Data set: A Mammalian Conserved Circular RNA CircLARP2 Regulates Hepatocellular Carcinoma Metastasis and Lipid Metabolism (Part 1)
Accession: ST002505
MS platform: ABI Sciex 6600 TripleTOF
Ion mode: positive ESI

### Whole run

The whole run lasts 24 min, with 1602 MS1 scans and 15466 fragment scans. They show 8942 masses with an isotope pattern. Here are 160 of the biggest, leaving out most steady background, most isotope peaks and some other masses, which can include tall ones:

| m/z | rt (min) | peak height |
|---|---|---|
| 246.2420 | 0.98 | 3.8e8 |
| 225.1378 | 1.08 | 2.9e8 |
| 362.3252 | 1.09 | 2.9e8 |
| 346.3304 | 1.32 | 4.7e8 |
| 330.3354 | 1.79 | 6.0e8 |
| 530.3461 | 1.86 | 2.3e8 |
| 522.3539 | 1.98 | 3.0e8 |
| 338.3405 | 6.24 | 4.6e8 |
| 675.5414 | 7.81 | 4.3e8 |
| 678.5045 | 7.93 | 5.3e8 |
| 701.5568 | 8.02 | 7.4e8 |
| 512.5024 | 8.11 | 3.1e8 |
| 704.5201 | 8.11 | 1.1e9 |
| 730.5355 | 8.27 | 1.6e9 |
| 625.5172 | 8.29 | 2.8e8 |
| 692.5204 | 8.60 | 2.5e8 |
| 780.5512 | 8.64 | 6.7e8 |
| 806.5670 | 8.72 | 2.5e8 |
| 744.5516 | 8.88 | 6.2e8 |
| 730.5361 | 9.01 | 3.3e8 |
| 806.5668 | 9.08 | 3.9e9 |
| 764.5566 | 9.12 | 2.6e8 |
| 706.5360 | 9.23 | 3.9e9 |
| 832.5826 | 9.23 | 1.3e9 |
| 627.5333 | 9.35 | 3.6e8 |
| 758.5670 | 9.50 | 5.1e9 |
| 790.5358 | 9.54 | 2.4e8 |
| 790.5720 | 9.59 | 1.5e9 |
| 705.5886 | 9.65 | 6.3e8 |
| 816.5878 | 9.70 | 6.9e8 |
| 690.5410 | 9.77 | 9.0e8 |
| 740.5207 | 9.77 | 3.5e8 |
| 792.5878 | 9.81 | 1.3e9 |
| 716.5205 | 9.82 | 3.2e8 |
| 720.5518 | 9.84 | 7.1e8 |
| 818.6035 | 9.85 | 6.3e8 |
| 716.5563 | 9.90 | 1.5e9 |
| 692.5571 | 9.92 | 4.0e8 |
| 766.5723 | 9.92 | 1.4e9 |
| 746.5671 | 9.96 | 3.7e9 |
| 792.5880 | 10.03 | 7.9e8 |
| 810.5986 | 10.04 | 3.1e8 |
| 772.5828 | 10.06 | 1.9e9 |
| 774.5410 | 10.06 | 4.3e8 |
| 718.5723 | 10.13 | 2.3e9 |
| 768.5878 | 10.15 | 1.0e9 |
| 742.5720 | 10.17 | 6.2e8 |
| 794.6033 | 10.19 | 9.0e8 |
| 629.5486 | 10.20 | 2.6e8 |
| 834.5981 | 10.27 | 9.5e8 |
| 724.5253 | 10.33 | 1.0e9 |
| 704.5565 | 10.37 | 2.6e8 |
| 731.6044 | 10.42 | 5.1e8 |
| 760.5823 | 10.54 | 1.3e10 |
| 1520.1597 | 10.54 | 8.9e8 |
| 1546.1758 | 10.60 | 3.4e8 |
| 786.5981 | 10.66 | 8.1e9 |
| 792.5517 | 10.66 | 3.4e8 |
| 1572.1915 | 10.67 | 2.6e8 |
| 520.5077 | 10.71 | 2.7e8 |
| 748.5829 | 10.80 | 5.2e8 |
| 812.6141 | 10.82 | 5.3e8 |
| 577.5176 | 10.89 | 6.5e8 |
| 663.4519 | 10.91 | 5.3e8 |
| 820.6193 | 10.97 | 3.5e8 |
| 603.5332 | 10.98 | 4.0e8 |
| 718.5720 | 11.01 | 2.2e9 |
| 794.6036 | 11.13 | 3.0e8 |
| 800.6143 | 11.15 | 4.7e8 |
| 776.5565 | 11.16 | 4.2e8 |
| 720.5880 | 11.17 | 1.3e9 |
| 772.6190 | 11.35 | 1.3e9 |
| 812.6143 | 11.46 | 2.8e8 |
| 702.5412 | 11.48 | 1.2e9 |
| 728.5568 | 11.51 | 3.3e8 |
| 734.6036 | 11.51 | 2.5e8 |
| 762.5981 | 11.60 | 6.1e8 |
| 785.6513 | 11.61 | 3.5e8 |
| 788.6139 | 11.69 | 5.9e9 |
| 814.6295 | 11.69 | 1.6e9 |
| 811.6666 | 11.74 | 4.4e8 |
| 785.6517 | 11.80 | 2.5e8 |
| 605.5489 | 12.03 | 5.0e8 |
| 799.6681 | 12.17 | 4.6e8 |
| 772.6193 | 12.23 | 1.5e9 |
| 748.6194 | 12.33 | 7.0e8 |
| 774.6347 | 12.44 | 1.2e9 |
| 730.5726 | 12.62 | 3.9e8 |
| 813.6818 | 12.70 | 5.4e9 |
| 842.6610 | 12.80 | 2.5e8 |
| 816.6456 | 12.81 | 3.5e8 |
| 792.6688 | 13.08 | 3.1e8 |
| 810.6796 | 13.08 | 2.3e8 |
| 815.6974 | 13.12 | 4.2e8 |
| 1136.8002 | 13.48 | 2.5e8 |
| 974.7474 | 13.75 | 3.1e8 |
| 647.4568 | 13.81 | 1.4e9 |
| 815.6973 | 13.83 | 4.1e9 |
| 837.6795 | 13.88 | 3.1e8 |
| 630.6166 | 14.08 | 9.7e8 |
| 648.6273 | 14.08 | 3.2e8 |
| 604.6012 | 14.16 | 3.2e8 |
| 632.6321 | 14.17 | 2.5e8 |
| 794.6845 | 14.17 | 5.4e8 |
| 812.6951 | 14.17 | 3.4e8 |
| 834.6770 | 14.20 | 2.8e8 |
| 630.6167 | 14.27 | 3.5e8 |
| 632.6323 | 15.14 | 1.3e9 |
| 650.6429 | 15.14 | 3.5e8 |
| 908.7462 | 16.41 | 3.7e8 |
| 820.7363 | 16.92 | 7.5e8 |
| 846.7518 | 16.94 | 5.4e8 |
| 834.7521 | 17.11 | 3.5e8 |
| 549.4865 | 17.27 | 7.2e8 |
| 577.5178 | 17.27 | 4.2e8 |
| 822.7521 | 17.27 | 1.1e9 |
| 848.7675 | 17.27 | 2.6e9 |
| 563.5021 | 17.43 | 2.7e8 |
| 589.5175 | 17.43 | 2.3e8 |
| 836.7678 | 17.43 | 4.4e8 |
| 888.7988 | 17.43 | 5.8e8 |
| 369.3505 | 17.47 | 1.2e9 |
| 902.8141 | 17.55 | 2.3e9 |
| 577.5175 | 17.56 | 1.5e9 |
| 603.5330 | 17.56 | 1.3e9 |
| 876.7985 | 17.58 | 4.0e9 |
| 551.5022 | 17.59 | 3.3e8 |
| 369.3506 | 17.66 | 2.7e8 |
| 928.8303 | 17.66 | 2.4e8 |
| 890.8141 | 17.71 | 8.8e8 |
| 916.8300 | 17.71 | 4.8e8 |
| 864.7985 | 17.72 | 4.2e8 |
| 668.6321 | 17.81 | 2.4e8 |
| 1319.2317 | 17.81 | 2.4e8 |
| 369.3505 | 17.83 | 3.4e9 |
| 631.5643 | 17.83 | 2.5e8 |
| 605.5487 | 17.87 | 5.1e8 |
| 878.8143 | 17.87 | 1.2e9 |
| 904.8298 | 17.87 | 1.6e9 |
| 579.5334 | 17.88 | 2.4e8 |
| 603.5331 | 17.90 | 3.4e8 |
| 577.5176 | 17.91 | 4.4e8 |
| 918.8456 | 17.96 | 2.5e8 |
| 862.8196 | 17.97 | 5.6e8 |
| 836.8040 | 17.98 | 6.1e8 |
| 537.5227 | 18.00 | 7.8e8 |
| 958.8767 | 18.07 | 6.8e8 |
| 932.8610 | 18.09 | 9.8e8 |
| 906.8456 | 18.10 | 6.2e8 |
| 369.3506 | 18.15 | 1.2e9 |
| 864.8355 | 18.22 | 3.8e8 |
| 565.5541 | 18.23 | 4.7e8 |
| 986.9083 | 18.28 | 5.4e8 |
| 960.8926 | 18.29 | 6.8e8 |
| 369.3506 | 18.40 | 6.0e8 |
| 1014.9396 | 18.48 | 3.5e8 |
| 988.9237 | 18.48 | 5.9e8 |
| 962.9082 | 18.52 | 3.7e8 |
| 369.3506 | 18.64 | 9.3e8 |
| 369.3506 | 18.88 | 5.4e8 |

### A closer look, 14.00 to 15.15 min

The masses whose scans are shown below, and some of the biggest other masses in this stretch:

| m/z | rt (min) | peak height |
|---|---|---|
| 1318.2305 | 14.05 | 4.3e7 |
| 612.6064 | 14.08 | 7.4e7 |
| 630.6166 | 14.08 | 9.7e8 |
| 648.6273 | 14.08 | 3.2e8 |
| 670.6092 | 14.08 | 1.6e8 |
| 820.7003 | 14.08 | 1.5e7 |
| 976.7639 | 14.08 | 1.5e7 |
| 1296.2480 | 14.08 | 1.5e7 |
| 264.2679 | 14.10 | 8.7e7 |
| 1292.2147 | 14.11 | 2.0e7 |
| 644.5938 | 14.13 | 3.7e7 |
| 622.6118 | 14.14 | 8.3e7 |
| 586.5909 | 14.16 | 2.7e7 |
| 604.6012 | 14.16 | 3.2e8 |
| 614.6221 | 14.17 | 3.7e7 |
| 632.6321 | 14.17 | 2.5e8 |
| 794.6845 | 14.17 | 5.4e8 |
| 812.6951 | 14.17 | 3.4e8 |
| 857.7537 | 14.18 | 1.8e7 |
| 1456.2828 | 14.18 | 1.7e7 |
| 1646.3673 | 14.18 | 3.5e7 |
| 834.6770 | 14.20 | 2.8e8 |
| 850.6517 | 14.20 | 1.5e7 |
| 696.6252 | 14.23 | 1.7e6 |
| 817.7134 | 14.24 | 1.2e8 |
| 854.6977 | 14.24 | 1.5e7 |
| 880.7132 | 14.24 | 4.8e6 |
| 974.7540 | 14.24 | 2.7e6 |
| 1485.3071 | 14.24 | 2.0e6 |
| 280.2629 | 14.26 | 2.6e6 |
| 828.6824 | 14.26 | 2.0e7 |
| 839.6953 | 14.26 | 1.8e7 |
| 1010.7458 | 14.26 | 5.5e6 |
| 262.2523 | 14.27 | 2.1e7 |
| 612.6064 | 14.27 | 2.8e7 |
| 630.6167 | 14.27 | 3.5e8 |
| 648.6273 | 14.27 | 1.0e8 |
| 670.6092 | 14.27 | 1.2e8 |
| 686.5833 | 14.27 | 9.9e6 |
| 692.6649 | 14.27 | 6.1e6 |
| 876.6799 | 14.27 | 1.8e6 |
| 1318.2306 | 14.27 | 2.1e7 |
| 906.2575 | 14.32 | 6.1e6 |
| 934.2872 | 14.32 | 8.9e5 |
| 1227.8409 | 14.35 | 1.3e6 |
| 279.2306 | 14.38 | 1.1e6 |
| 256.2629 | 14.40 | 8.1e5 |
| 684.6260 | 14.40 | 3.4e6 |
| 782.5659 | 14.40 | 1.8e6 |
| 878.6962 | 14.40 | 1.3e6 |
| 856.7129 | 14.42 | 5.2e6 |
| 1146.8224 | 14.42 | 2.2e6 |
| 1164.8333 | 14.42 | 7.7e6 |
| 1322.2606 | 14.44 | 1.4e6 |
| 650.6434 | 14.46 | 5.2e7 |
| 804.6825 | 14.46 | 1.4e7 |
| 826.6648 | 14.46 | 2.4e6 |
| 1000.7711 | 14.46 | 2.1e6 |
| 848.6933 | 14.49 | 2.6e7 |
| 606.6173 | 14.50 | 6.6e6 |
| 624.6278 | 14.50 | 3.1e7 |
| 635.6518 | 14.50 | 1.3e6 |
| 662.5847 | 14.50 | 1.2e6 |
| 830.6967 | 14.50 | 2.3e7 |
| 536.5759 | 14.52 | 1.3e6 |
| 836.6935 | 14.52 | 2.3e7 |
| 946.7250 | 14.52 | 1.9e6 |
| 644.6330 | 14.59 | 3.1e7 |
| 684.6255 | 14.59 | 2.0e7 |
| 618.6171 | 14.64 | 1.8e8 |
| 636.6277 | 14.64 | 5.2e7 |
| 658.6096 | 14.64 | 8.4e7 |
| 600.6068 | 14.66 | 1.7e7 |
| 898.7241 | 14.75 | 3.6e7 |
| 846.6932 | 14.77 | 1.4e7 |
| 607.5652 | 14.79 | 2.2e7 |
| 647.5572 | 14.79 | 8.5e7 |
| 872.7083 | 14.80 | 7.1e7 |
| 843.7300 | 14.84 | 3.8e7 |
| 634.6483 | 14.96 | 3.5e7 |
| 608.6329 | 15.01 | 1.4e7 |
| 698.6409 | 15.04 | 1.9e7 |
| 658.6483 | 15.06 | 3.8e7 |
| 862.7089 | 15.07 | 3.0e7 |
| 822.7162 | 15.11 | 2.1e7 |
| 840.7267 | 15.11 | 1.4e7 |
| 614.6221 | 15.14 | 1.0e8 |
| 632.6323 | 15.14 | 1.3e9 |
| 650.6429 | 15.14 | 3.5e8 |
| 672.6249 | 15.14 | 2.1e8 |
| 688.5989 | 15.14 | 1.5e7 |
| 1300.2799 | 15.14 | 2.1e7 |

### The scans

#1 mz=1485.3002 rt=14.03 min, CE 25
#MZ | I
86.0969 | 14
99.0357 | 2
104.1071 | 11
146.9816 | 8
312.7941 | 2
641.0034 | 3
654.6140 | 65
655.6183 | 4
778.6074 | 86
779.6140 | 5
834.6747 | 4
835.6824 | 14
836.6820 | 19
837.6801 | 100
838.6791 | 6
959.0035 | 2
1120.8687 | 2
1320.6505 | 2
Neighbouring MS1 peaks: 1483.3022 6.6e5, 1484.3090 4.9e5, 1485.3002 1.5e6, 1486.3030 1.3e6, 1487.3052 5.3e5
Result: Small ions: 104.1071 C5H14NO+, 86.0969 C5H12N+.

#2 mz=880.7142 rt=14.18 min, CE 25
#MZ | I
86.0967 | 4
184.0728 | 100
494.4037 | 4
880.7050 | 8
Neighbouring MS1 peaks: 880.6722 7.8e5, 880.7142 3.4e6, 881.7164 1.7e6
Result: ether phosphatidylcholine; PC O-44:4; C52H98NO7P; [M+H]+.
Fragment ions: 184.0728 = C5H15NO4P+

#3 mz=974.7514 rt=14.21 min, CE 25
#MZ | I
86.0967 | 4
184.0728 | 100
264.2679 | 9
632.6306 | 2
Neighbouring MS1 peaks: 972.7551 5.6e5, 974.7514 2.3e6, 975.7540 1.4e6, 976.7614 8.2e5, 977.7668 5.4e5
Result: Ion C58H105NO8P+, likely [M+H]+ of C58H104NO8P; structure open.
Fragment ions: 264.2679 = C18H34N+; 184.0728 = C5H15NO4P+; 86.0967 = C5H12N+

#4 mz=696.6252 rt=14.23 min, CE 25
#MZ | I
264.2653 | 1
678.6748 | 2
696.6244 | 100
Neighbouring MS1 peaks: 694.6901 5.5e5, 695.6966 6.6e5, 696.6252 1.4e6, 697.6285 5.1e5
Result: Ion formula C44H83NNaO3+; adduct and structure open. Another ion of the same compound would help confirm this.

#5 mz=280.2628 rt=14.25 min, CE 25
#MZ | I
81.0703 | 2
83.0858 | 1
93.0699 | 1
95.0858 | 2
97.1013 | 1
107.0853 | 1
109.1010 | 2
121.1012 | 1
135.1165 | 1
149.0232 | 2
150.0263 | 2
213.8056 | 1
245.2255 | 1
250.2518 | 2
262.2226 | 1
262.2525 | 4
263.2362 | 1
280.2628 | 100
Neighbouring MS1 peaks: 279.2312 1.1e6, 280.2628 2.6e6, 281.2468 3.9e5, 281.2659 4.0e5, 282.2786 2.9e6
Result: A weak lead: SPB 18:2;O2, C18H35NO2, [M+H-H2O]+.
Fragment ions: 280.2628 = C18H34NO+ (precursor); 263.2362 = C18H31O+ (NH3 lost); 262.2525 = C18H32N+ (H2O lost); 245.2255 = C18H29+ (H2O + NH3 lost); 135.1165 = C10H15+ (C8H19NO lost); 121.1012 = C9H13+ (C9H21NO lost); 109.1010 = C8H13+ (C10H21NO lost); 107.0853 = C8H11+ (C10H23NO lost); 97.1013 = C7H13+ (C11H21NO lost); 95.0858 = C7H11+ (C11H23NO lost); 93.0699 = C7H9+ (C11H25NO lost); 83.0858 = C6H11+ (C12H23NO lost); 81.0703 = C6H9+ (C12H25NO lost)

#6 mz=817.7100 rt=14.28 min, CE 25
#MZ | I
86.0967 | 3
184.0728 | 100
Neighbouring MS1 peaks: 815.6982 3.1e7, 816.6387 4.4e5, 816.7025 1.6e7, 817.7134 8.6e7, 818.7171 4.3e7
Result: Ion C47H98N2O6P+, likely [M+H]+ of C47H97N2O6P; structure open. Likely class: Sphingolipids.
Fragment ions: 184.0728 = C5H15NO4P+

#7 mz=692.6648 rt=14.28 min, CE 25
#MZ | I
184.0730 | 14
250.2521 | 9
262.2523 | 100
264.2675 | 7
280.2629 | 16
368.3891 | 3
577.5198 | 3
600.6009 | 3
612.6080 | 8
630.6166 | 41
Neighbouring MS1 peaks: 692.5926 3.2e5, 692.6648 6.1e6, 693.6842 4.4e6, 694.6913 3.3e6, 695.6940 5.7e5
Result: Candidate ion formulas, none certain: C43H86N3O3+, score 0.24.

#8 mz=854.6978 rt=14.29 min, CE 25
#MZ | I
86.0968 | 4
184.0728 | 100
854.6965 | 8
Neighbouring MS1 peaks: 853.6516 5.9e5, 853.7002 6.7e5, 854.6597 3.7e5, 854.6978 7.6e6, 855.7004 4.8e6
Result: Ion C50H97NO7P+, likely [M+H]+ of C50H96NO7P; structure open.
Fragment ions: 854.6965 = C50H97NO7P+ (precursor); 184.0728 = C5H15NO4P+

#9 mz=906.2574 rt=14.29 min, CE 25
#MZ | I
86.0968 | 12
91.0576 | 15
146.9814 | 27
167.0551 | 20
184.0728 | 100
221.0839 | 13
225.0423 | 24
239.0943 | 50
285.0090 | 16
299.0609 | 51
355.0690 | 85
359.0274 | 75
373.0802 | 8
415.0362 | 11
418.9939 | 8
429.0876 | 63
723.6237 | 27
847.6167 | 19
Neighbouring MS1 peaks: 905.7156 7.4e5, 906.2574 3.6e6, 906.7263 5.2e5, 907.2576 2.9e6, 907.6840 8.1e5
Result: Reads as siloxane background ion.

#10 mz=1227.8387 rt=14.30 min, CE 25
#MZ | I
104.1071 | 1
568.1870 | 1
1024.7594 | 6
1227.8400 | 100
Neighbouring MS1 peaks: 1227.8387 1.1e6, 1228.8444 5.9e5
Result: Tentatively CCCCCCCCCCCCCC=CC(O)C(COC1OC(CO)C(OC2OC(CO)C(O)C(OC3OC(CO)C(O)C(O)C3NC(C)=O)C2O)C(O)C1O)NC(=O)CCCCCCCCCCCCCCCCCCCCCCCCC or a related isomer (C64H120N2O18, [M+Na]+). Likely class: Sphingolipids. Another ion of the same compound would help confirm this.
Fragment ions: 1227.8400 = C64H120N2NaO18+ (precursor); 1024.7594 = C62H104O11+•; 104.1071 = C5H14NO+

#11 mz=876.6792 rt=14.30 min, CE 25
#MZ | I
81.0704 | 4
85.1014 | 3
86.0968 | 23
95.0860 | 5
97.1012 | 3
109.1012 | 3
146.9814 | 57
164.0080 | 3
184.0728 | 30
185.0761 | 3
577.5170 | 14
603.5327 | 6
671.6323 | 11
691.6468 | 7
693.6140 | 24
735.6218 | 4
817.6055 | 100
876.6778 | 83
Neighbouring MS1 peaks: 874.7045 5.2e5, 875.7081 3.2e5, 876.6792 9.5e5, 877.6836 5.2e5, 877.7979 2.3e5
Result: Appears at about the same time as scan 8, and together they fit one molecule, C50H96NO7P, as [M+H]+ there and [M+Na]+ here. That would make the ion C50H96NNaO7P+.
Fragment ions: 876.6778 = C50H96NNaO7P+ (precursor); 603.5327 = C37H72NaO4+; 577.5170 = C35H70NaO4+; 146.9814 = C2H5NaO4P+; 95.0860 = C7H11+; 86.0968 = C5H12N+

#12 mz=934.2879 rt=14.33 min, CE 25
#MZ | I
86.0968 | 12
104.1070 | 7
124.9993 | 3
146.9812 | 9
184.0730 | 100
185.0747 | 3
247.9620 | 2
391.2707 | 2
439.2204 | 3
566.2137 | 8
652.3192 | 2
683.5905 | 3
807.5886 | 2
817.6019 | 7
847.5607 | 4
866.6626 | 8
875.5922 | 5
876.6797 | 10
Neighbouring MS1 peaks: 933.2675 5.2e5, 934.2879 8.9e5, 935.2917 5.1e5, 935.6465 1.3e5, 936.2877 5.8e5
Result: Small ions: 104.1070 C5H14NO+, 86.0968 C5H12N+.

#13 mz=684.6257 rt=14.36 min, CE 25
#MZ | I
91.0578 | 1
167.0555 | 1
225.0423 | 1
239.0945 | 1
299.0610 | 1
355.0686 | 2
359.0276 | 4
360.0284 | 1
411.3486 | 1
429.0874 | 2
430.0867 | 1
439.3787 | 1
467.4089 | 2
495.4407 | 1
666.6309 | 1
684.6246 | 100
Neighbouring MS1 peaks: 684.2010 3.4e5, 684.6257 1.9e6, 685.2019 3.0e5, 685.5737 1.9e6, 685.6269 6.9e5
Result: Reads as siloxane background ion.

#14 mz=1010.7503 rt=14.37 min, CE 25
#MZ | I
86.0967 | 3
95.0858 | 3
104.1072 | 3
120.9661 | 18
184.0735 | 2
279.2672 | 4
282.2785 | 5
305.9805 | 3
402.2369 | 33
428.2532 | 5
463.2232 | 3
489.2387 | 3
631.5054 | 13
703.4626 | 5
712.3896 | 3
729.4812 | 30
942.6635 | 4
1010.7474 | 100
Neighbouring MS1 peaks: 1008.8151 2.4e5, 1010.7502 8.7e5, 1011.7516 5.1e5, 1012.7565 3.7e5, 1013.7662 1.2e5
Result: Small ions: 104.1072 C5H14NO+, 95.0858 C7H11+, 86.0967 C5H12N+.

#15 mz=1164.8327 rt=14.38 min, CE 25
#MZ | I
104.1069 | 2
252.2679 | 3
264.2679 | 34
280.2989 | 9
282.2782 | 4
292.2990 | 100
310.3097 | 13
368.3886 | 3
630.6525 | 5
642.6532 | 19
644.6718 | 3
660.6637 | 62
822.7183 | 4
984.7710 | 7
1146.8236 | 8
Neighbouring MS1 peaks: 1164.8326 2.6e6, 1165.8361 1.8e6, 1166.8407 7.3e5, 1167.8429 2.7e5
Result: Ion C62H118NO18+, likely [M+H]+ of C62H117NO18; structure open. Likely class: Sphingolipids.
Fragment ions: 1146.8236 = C62H116NO17+ (H2O lost); 984.7710 = C56H106NO12+ (C6H12O6 lost); 822.7183 = C50H96NO7+; 660.6637 = C44H86NO2+; 310.3097 = C20H40NO+; 292.2990 = C20H38N+; 264.2679 = C18H34N+
Structure candidates for C62H117NO18 [M+H]+, most likely first: CCCCCCCCCCCCCCCC=CC(O)C(COC1OC(CO)C(OC2OC(CO)C(OC3OC(CO)C(O)C(O)C3O)C(O)C2O)C(O)C1O)NC(=O)CCCCCCCCCCCCCCCCCCCCCCC: 0.16; iGb3Cer d18:1/26:0, CCCCCCCCCCCCCC=CC(O)C(COC1OC(CO)C(OC2OC(CO)C(O)C(OC3OC(CO)C(O)C(O)C3O)C2O)C(O)C1O)NC(=O)CCCCCCCCCCCCCCCCCCCCCCCCC: 0.06; CCCCCCCCCCCCCCCC=CC(O)C(COC1OC(CO)C(OC2OC(CO)C(O)C(OC3OC(CO)C(O)C(O)C3O)C2O)C(O)C1O)NC(=O)CCCCCCCCCCCCCCCCCCCCCCC (in silico): 0.04; other: 0.74

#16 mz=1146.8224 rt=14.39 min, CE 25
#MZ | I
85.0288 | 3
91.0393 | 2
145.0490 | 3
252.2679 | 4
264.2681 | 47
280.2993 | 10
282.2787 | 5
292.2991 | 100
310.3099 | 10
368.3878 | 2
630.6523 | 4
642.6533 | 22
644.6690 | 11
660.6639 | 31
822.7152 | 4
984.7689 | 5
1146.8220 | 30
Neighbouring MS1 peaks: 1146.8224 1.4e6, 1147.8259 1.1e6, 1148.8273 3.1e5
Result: Comes out with scan 15, and the two masses fit one molecule, C62H117NO18, as [M+H]+ there and [M+H-H2O]+ here. So this ion is probably C62H116NO17+.
Fragment ions: 1146.8220 = C62H116NO17+ (precursor); 660.6639 = C44H86NO2+; 644.6690 = C44H86NO+; 642.6533 = C44H84NO+; 310.3099 = C20H40NO+; 292.2991 = C20H38N+; 282.2787 = C18H36NO+; 280.2993 = C19H38N+; 264.2681 = C18H34N+; 252.2679 = C17H34N+

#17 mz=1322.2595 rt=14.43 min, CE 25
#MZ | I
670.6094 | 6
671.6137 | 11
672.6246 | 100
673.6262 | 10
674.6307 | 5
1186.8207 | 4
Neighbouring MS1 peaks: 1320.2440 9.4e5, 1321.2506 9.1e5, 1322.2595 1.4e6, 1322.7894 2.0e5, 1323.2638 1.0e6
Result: Tentative composition C84H166N2NaO6+. Much of the strong signal is not assigned to this ion.

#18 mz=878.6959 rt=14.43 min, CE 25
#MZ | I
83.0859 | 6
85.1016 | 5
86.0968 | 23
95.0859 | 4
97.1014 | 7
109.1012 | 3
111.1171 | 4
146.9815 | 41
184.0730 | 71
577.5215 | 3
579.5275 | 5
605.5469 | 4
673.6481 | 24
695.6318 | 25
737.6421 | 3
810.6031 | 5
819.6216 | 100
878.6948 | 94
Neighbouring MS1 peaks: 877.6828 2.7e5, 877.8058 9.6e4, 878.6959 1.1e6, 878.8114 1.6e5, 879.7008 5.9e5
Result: Small ions: 97.1014 C7H13+, 86.0968 C5H12N+, 85.1016 C6H13+, 83.0859 C6H11+.

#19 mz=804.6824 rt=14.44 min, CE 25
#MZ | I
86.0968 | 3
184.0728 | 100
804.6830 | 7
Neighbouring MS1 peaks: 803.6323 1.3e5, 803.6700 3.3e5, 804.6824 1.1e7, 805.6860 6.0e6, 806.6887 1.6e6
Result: Ion C46H95NO7P+, likely [M+H]+ of C46H94NO7P; structure open.
Fragment ions: 804.6830 = C46H95NO7P+ (precursor); 184.0728 = C5H15NO4P+

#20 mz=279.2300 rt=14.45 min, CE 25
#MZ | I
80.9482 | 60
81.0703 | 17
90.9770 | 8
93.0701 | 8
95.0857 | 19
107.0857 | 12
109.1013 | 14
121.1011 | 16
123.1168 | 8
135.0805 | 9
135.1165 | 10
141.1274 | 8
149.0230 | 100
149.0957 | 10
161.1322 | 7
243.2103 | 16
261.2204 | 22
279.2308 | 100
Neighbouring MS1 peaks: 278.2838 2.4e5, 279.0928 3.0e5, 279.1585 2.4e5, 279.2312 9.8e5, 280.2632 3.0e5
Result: Ion formula C18H31O2+; adduct and structure open.

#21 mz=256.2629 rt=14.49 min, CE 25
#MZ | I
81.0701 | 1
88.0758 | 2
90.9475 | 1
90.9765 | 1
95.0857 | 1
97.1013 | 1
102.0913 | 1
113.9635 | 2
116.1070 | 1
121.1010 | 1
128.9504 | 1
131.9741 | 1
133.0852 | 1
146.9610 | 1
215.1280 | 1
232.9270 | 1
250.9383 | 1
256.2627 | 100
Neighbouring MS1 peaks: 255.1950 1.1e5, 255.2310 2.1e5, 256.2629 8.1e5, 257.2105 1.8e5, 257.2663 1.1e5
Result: Ion formula C16H34NO+; adduct and structure open. This scan alone may not settle the call.

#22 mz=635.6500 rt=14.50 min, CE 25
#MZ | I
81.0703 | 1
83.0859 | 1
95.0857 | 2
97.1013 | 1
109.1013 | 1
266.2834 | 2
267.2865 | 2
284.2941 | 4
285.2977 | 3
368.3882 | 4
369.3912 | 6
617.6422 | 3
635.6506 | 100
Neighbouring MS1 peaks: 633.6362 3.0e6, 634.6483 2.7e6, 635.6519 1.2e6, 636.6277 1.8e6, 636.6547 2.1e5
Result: Ion formula C42H84NO2+; adduct and structure open. The selected precursor is its M+1 isotope peak.

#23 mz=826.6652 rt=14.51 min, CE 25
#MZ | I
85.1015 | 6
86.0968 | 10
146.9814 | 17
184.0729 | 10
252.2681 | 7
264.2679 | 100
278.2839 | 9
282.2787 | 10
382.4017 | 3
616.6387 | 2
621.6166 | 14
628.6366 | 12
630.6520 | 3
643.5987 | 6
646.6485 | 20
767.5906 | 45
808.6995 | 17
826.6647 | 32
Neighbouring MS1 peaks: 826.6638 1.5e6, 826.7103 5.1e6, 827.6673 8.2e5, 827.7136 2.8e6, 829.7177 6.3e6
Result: Comes out with scan 19, and together they fit one molecule, C46H94NO7P, as [M+H]+ there and [M+Na]+ here. Likely the lipid PC O-38:0 (C46H94NO7P, [M+Na]+). Another ion of the same compound would help confirm this. The spectrum may be mixed.
Fragment ions: 826.6647 = C46H94NNaO7P+ (precursor); 767.5906 = C43H85NaO7P+ (C3H9N lost); 643.5987 = C41H80NaO3+ (C5H14NO4P lost); 628.6366 = C41H83NNaO+ (C5H11O6P lost); 621.6166 = C41H81O3+; 282.2787 = C18H36NO+; 278.2839 = C19H36N+; 264.2679 = C18H34N+; 252.2681 = C17H34N+; 146.9814 = C2H5NaO4P+; 86.0968 = C5H12N+; 85.1015 = C6H13+

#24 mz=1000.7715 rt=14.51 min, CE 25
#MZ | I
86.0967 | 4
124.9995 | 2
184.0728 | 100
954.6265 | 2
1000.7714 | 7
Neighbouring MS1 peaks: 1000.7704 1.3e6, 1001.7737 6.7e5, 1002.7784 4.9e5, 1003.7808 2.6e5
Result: Likely the lipid PC 52:7 (C60H106NO8P, [M+H]+).
Fragment ions: 1000.7714 = C60H107NO8P+ (precursor); 184.0728 = C5H15NO4P+; 86.0967 = C5H12N+

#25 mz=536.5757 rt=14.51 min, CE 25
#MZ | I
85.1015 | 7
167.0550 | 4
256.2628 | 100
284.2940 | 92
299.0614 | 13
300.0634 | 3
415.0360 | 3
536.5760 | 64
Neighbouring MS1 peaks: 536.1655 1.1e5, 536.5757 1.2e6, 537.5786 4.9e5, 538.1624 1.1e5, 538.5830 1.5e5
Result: Tentative composition C36H74NO+.
Fragment ions: 536.5760 = C36H74NO+ (precursor); 284.2940 = C18H38NO+; 256.2628 = C16H34NO+; 85.1015 = C6H13+
Structure candidates for C36H73NO [M+H]+, most likely first: CCCCCCCCCCCCCCCCCCCCNC(=O)CCCCCCCCCCCCCCC (in silico): 0.12; N-octadecyloctadecanamide, CCCCCCCCCCCCCCCCCCNC(=O)CCCCCCCCCCCCCCCCC: 0.10; other: 0.78

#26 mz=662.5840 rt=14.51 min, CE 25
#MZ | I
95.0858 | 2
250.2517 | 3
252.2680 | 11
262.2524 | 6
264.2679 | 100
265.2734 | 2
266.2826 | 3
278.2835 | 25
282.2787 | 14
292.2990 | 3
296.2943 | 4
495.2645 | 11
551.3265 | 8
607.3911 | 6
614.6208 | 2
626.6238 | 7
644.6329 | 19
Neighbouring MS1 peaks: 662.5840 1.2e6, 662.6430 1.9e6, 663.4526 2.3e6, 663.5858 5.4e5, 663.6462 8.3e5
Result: A weak lead: Cer 40:0;O2, C40H81NO3, [M+K]+. Another ion of the same compound would help confirm this. The spectrum may be mixed.
Fragment ions: 296.2943 = C19H38NO+; 282.2787 = C18H36NO+; 278.2835 = C19H36N+; 264.2679 = C18H34N+; 262.2524 = C18H32N+; 252.2680 = C17H34N+

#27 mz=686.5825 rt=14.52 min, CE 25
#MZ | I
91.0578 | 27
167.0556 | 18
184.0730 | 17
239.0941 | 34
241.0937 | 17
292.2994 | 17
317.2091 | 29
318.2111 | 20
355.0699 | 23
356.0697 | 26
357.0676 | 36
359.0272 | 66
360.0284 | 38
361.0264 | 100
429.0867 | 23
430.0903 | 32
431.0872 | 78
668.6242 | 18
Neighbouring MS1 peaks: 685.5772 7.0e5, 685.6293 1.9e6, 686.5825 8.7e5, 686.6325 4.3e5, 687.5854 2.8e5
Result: Ion formula C42H81KNO3+; adduct and structure open. Another ion of the same compound would help confirm this.

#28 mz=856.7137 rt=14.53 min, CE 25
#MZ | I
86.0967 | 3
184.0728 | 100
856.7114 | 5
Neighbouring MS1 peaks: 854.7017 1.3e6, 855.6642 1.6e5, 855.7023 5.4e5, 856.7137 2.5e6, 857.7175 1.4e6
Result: Ion C50H99NO7P+, likely [M+H]+ of C50H98NO7P; structure open. Likely class: Glycerophospholipids.
Fragment ions: 856.7114 = C50H99NO7P+ (precursor); 184.0728 = C5H15NO4P+

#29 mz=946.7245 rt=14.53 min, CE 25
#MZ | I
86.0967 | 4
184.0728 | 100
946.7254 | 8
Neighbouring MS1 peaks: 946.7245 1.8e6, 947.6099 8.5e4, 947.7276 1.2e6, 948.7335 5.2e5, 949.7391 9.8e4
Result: Ion C56H101NO8P+, likely [M+H]+ of C56H100NO8P; structure open.
Fragment ions: 946.7254 = C56H101NO8P+ (precursor); 184.0728 = C5H15NO4P+

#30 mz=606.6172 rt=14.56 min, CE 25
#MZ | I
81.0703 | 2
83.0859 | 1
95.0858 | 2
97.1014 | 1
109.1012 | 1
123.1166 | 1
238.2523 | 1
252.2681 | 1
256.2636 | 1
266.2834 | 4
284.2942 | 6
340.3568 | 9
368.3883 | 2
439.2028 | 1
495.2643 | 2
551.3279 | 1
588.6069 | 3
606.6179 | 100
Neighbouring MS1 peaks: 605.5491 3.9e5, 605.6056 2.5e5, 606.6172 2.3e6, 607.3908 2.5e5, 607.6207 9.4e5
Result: Likely the lipid Cer 40:0;O2 (C40H81NO3, [M+H-H2O]+).
Fragment ions: 606.6179 = C40H80NO2+ (precursor); 588.6069 = C40H78NO+ (H2O lost); 368.3883 = C24H50NO+; 340.3568 = C22H46NO+; 284.2942 = C18H38NO+; 266.2834 = C18H36N+; 256.2636 = C16H34NO+; 252.2681 = C17H34N+; 238.2523 = C16H32N+; 123.1166 = C9H15+; 109.1012 = C8H13+; 97.1014 = C7H13+; 95.0858 = C7H11+; 83.0859 = C6H11+; 81.0703 = C6H9+

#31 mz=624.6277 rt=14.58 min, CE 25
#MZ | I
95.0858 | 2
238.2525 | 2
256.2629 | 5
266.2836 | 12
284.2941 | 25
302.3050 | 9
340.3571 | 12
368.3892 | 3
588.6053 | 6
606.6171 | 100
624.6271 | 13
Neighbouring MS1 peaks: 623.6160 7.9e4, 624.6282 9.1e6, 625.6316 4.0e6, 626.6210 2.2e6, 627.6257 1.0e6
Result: Elutes with scan 30, and together they fit one molecule, C40H81NO3, as [M+H-H2O]+ there and [M+H]+ here. Lipid Cer 40:0;O2 (C40H81NO3, [M+H]+), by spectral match.
Fragment ions: 624.6271 = C40H82NO3+ (precursor); 606.6171 = C40H80NO2+ (H2O lost); 368.3892 = C24H50NO+; 340.3571 = C22H46NO+; 302.3050 = C18H40NO2+; 284.2941 = C18H38NO+; 266.2836 = C18H36N+; 256.2629 = C16H34NO+; 238.2525 = C16H32N+; 95.0858 = C7H11+

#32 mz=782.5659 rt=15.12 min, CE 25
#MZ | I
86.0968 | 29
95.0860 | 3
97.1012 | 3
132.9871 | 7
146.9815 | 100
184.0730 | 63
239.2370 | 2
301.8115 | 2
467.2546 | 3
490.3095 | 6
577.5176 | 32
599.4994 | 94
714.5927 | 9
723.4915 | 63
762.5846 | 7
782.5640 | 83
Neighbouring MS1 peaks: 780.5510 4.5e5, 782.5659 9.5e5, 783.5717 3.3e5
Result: [M+Na]+ of PC 34:1, C42H82NO8P.
Fragment ions: 782.5640 = C42H82NNaO8P+ (precursor); 723.4915 = C39H73NaO8P+ (C3H9N lost); 599.4994 = C37H68NaO4+ (C5H14NO4P lost); 146.9815 = C2H5NaO4P+; 86.0968 = C5H12N+

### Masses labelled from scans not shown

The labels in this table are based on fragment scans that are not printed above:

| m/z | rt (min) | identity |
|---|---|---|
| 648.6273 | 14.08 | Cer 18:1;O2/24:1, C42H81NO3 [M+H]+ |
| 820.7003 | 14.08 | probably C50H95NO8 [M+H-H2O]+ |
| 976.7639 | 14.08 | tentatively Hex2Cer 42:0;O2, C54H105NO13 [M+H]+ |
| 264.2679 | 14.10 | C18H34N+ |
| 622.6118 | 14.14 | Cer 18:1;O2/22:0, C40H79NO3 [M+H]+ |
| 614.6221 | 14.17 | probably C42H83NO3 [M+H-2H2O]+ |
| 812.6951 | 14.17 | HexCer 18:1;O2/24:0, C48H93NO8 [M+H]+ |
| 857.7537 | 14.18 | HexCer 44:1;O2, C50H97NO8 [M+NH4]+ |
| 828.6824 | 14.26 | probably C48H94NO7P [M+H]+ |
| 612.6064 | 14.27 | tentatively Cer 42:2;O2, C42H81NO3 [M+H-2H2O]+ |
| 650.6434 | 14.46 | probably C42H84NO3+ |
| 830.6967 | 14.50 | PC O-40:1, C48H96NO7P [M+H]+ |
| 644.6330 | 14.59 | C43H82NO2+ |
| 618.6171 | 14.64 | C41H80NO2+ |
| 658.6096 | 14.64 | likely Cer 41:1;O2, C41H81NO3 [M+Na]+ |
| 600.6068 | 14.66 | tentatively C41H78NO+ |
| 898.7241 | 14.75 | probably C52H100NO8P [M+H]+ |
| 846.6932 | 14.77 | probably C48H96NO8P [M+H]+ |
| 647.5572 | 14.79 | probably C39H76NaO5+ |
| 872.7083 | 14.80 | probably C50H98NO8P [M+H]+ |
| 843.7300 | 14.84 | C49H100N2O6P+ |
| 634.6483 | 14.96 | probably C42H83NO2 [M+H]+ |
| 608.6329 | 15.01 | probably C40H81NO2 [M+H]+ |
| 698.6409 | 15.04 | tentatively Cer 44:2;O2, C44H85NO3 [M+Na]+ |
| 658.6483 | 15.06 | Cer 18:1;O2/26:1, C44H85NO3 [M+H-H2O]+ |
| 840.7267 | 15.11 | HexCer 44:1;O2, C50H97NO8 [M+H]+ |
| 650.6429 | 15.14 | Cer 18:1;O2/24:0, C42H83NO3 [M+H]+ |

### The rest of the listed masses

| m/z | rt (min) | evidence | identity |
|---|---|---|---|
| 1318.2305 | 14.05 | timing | probably [2M+Na]+ of the molecule that gives 648.6273 (Cer 18:1;O2/24:1) |
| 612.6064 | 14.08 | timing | probably [M+H-2H2O]+ of the molecule that gives 648.6273 (Cer 18:1;O2/24:1) |
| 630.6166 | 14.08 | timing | probably [M+H-H2O]+ of the molecule that gives 648.6273 (Cer 18:1;O2/24:1) |
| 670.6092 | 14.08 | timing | probably [M+Na]+ of the molecule that gives 648.6273 (Cer 18:1;O2/24:1) |
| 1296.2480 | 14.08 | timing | probably [2M+H]+ of the molecule that gives 648.6273 (Cer 18:1;O2/24:1) |
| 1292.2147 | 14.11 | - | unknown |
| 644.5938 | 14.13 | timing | probably [M+Na]+ of the molecule that gives 622.6118 (Cer 18:1;O2/22:0) |
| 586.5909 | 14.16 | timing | probably [M+H-2H2O]+ of the molecule that gives 622.6118 (Cer 18:1;O2/22:0) |
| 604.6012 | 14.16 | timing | probably [M+H-H2O]+ of the molecule that gives 622.6118 (Cer 18:1;O2/22:0) |
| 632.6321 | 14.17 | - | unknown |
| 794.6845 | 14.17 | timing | probably [M+H-H2O]+ of the molecule that gives 812.6951 (HexCer 18:1;O2/24:0) |
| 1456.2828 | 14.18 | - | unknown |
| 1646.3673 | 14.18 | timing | probably [2M+Na]+ of the molecule that gives 812.6951 (HexCer 18:1;O2/24:0) |
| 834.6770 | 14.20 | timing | probably [M+Na]+ of the molecule that gives 812.6951 (HexCer 18:1;O2/24:0) |
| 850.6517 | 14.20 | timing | probably [M+K]+ of the molecule that gives 812.6951 (HexCer 18:1;O2/24:0) |
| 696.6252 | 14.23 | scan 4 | probably C44H83NNaO3+ |
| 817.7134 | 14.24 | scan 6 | probably C47H97N2O6P [M+H]+ |
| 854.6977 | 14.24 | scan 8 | probably C50H96NO7P [M+H]+ |
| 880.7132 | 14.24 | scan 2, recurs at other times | PC O-44:4, C52H98NO7P [M+H]+ (perhaps background, or a peak's tail) |
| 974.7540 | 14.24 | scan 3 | probably C58H104NO8P [M+H]+ |
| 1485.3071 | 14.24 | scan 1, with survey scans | probably an isotope peak of 1482.2982 |
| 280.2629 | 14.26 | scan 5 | tentatively SPB 18:2;O2, C18H35NO2 [M+H-H2O]+ |
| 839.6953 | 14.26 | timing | probably [M+Na]+ of the molecule that gives 817.7134 (C47H97N2O6P) |
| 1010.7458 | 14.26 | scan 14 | unknown |
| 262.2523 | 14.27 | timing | probably [M+H-2H2O]+ of the molecule that gives 280.2629 (tentatively SPB 18:2;O2) |
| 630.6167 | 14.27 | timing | probably [M+H-H2O]+ of the molecule that gives 612.6064 (tentatively Cer 42:2;O2) |
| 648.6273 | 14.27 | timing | probably [M+H]+ of the molecule that gives 612.6064 (tentatively Cer 42:2;O2) |
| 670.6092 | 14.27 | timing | probably [M+Na]+ of the molecule that gives 612.6064 (tentatively Cer 42:2;O2) |
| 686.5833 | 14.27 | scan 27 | probably C42H81KNO3+ |
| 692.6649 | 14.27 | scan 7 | unknown |
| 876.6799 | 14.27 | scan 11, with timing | probably [M+Na]+ of the molecule that gives 854.6977 (C50H96NO7P) |
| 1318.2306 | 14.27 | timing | probably [2M+Na]+ of the molecule that gives 612.6064 (tentatively Cer 42:2;O2) |
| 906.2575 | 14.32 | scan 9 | probably a siloxane background ion |
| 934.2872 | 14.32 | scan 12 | unknown |
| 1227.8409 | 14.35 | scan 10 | tentatively CCCCCCCCCCCCCC=CC(O)C(COC1OC(CO)C(OC2OC(CO)C(O)C(OC3OC(CO)C(O)C(O)C3NC(C)=O)C2O)C(O)C1O)NC(=O)CCCCCCCCCCCCCCCCCCCCCCCCC or an isomer, C64H120N2O18 [M+Na]+ |
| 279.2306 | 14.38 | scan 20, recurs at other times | probably C18H31O2+ (perhaps background, or a peak's tail) |
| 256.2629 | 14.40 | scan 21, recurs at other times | probably C16H34NO+ (perhaps background, or a peak's tail) |
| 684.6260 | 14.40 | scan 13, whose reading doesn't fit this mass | unknown |
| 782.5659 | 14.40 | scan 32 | PC 34:1, C42H82NO8P [M+Na]+ |
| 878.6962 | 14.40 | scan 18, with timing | probably [M+Na]+ of the molecule that gives 856.7129 (C50H98NO7P) |
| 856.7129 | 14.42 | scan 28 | probably C50H98NO7P [M+H]+ |
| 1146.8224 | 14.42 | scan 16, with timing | probably [M+H-H2O]+ of the molecule that gives 1164.8333 (C62H117NO18) |
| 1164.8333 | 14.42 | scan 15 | probably C62H117NO18 [M+H]+ |
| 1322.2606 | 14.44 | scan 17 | tentatively C84H166N2NaO6+ (the spectrum may be mixed) |
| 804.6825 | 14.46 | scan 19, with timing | probably [M+H]+ of the molecule that gives 826.6648 (likely PC O-38:0) |
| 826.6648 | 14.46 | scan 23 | likely PC O-38:0, C46H94NO7P [M+Na]+ (the spectrum may be mixed) |
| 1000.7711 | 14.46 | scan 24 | likely PC 52:7, C60H106NO8P [M+H]+ |
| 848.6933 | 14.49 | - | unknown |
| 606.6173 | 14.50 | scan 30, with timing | probably [M+H-H2O]+ of the molecule that gives 624.6278 (putatively Cer 40:0;O2) |
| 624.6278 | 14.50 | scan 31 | putatively Cer 40:0;O2, C40H81NO3 [M+H]+ |
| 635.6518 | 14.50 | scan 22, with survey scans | probably an isotope peak of 634.6472 |
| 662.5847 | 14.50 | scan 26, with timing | probably [M+K]+ of the molecule that gives 624.6278 (putatively Cer 40:0;O2) |
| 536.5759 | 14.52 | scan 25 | tentatively C36H74NO+ |
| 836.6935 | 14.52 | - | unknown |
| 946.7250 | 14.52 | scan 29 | probably C56H100NO8P [M+H]+ |
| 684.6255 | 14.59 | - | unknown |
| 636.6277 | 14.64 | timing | probably [M+H]+ of the molecule that gives 658.6096 (likely Cer 41:1;O2) |
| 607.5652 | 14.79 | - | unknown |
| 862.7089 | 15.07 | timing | probably [M+Na]+ of the molecule that gives 840.7267 (HexCer 44:1;O2) |
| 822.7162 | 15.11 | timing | probably [M+H-H2O]+ of the molecule that gives 840.7267 (HexCer 44:1;O2) |
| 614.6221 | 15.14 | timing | probably [M+H-2H2O]+ of the molecule that gives 650.6429 (Cer 18:1;O2/24:0) |
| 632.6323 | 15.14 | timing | probably [M+H-H2O]+ of the molecule that gives 650.6429 (Cer 18:1;O2/24:0) |
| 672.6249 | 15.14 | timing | probably [M+Na]+ of the molecule that gives 650.6429 (Cer 18:1;O2/24:0) |
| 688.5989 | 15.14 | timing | probably [M+K]+ of the molecule that gives 650.6429 (Cer 18:1;O2/24:0) |
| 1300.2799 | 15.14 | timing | probably [2M+H]+ of the molecule that gives 650.6429 (Cer 18:1;O2/24:0) |

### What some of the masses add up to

- At 14.08 min, 6 masses probably come from one molecule, Cer 18:1;O2/24:1 (C42H81NO3): 648.6273 [M+H]+, 670.6092 [M+Na]+, 630.6166 [M+H-H2O]+, 612.6064 [M+H-2H2O]+, 1296.2480 [2M+H]+ and 1318.2305 [2M+Na]+.
- At 14.14 min, 4 masses probably come from one molecule, Cer 18:1;O2/22:0 (C40H79NO3): 622.6118 [M+H]+, 644.5938 [M+Na]+, 604.6012 [M+H-H2O]+ and 586.5909 [M+H-2H2O]+.
- At 14.17 min, 5 masses probably come from one molecule, HexCer 18:1;O2/24:0 (C48H93NO8): 812.6951 [M+H]+, 834.6770 [M+Na]+, 850.6517 [M+K]+, 794.6845 [M+H-H2O]+ and 1646.3673 [2M+Na]+.
- At 14.24 min, 2 masses probably come from one molecule, C47H97N2O6P: 817.7134 [M+H]+ and 839.6953 [M+Na]+.
- At 14.24 min, 2 masses probably come from one molecule, C50H96NO7P: 854.6977 [M+H]+ and 876.6799 [M+Na]+.
- At 14.26 min, 2 masses probably come from one molecule, tentatively SPB 18:2;O2 (C18H35NO2): 280.2629 [M+H-H2O]+ and 262.2523 [M+H-2H2O]+.
- At 14.27 min, 5 masses probably come from one molecule, tentatively Cer 42:2;O2 (C42H81NO3): 612.6064 [M+H-2H2O]+, 648.6273 [M+H]+, 670.6092 [M+Na]+, 630.6167 [M+H-H2O]+ and 1318.2306 [2M+Na]+.
- At 14.42 min, 2 masses probably come from one molecule, C62H117NO18: 1164.8333 [M+H]+ and 1146.8224 [M+H-H2O]+.
- At 14.42 min, 2 masses probably come from one molecule, C50H98NO7P: 856.7129 [M+H]+ and 878.6962 [M+Na]+.
- At 14.46 min, 2 masses probably come from one molecule, likely PC O-38:0 (C46H94NO7P): 826.6648 [M+Na]+ and 804.6825 [M+H]+.
- At 14.50 min, 3 masses probably come from one molecule, putatively Cer 40:0;O2 (C40H81NO3): 624.6278 [M+H]+, 662.5847 [M+K]+ and 606.6173 [M+H-H2O]+.
- At 14.64 min, 2 masses probably come from one molecule, likely Cer 41:1;O2 (C41H81NO3): 658.6096 [M+Na]+ and 636.6277 [M+H]+.
- At 15.11 min, 3 masses probably come from one molecule, HexCer 44:1;O2 (C50H97NO8): 840.7267 [M+H]+, 862.7089 [M+Na]+ and 822.7162 [M+H-H2O]+.
- At 15.14 min, 6 masses probably come from one molecule, Cer 18:1;O2/24:0 (C42H83NO3): 650.6429 [M+H]+, 672.6249 [M+Na]+, 688.5989 [M+K]+, 632.6323 [M+H-H2O]+, 614.6221 [M+H-2H2O]+ and 1300.2799 [2M+H]+.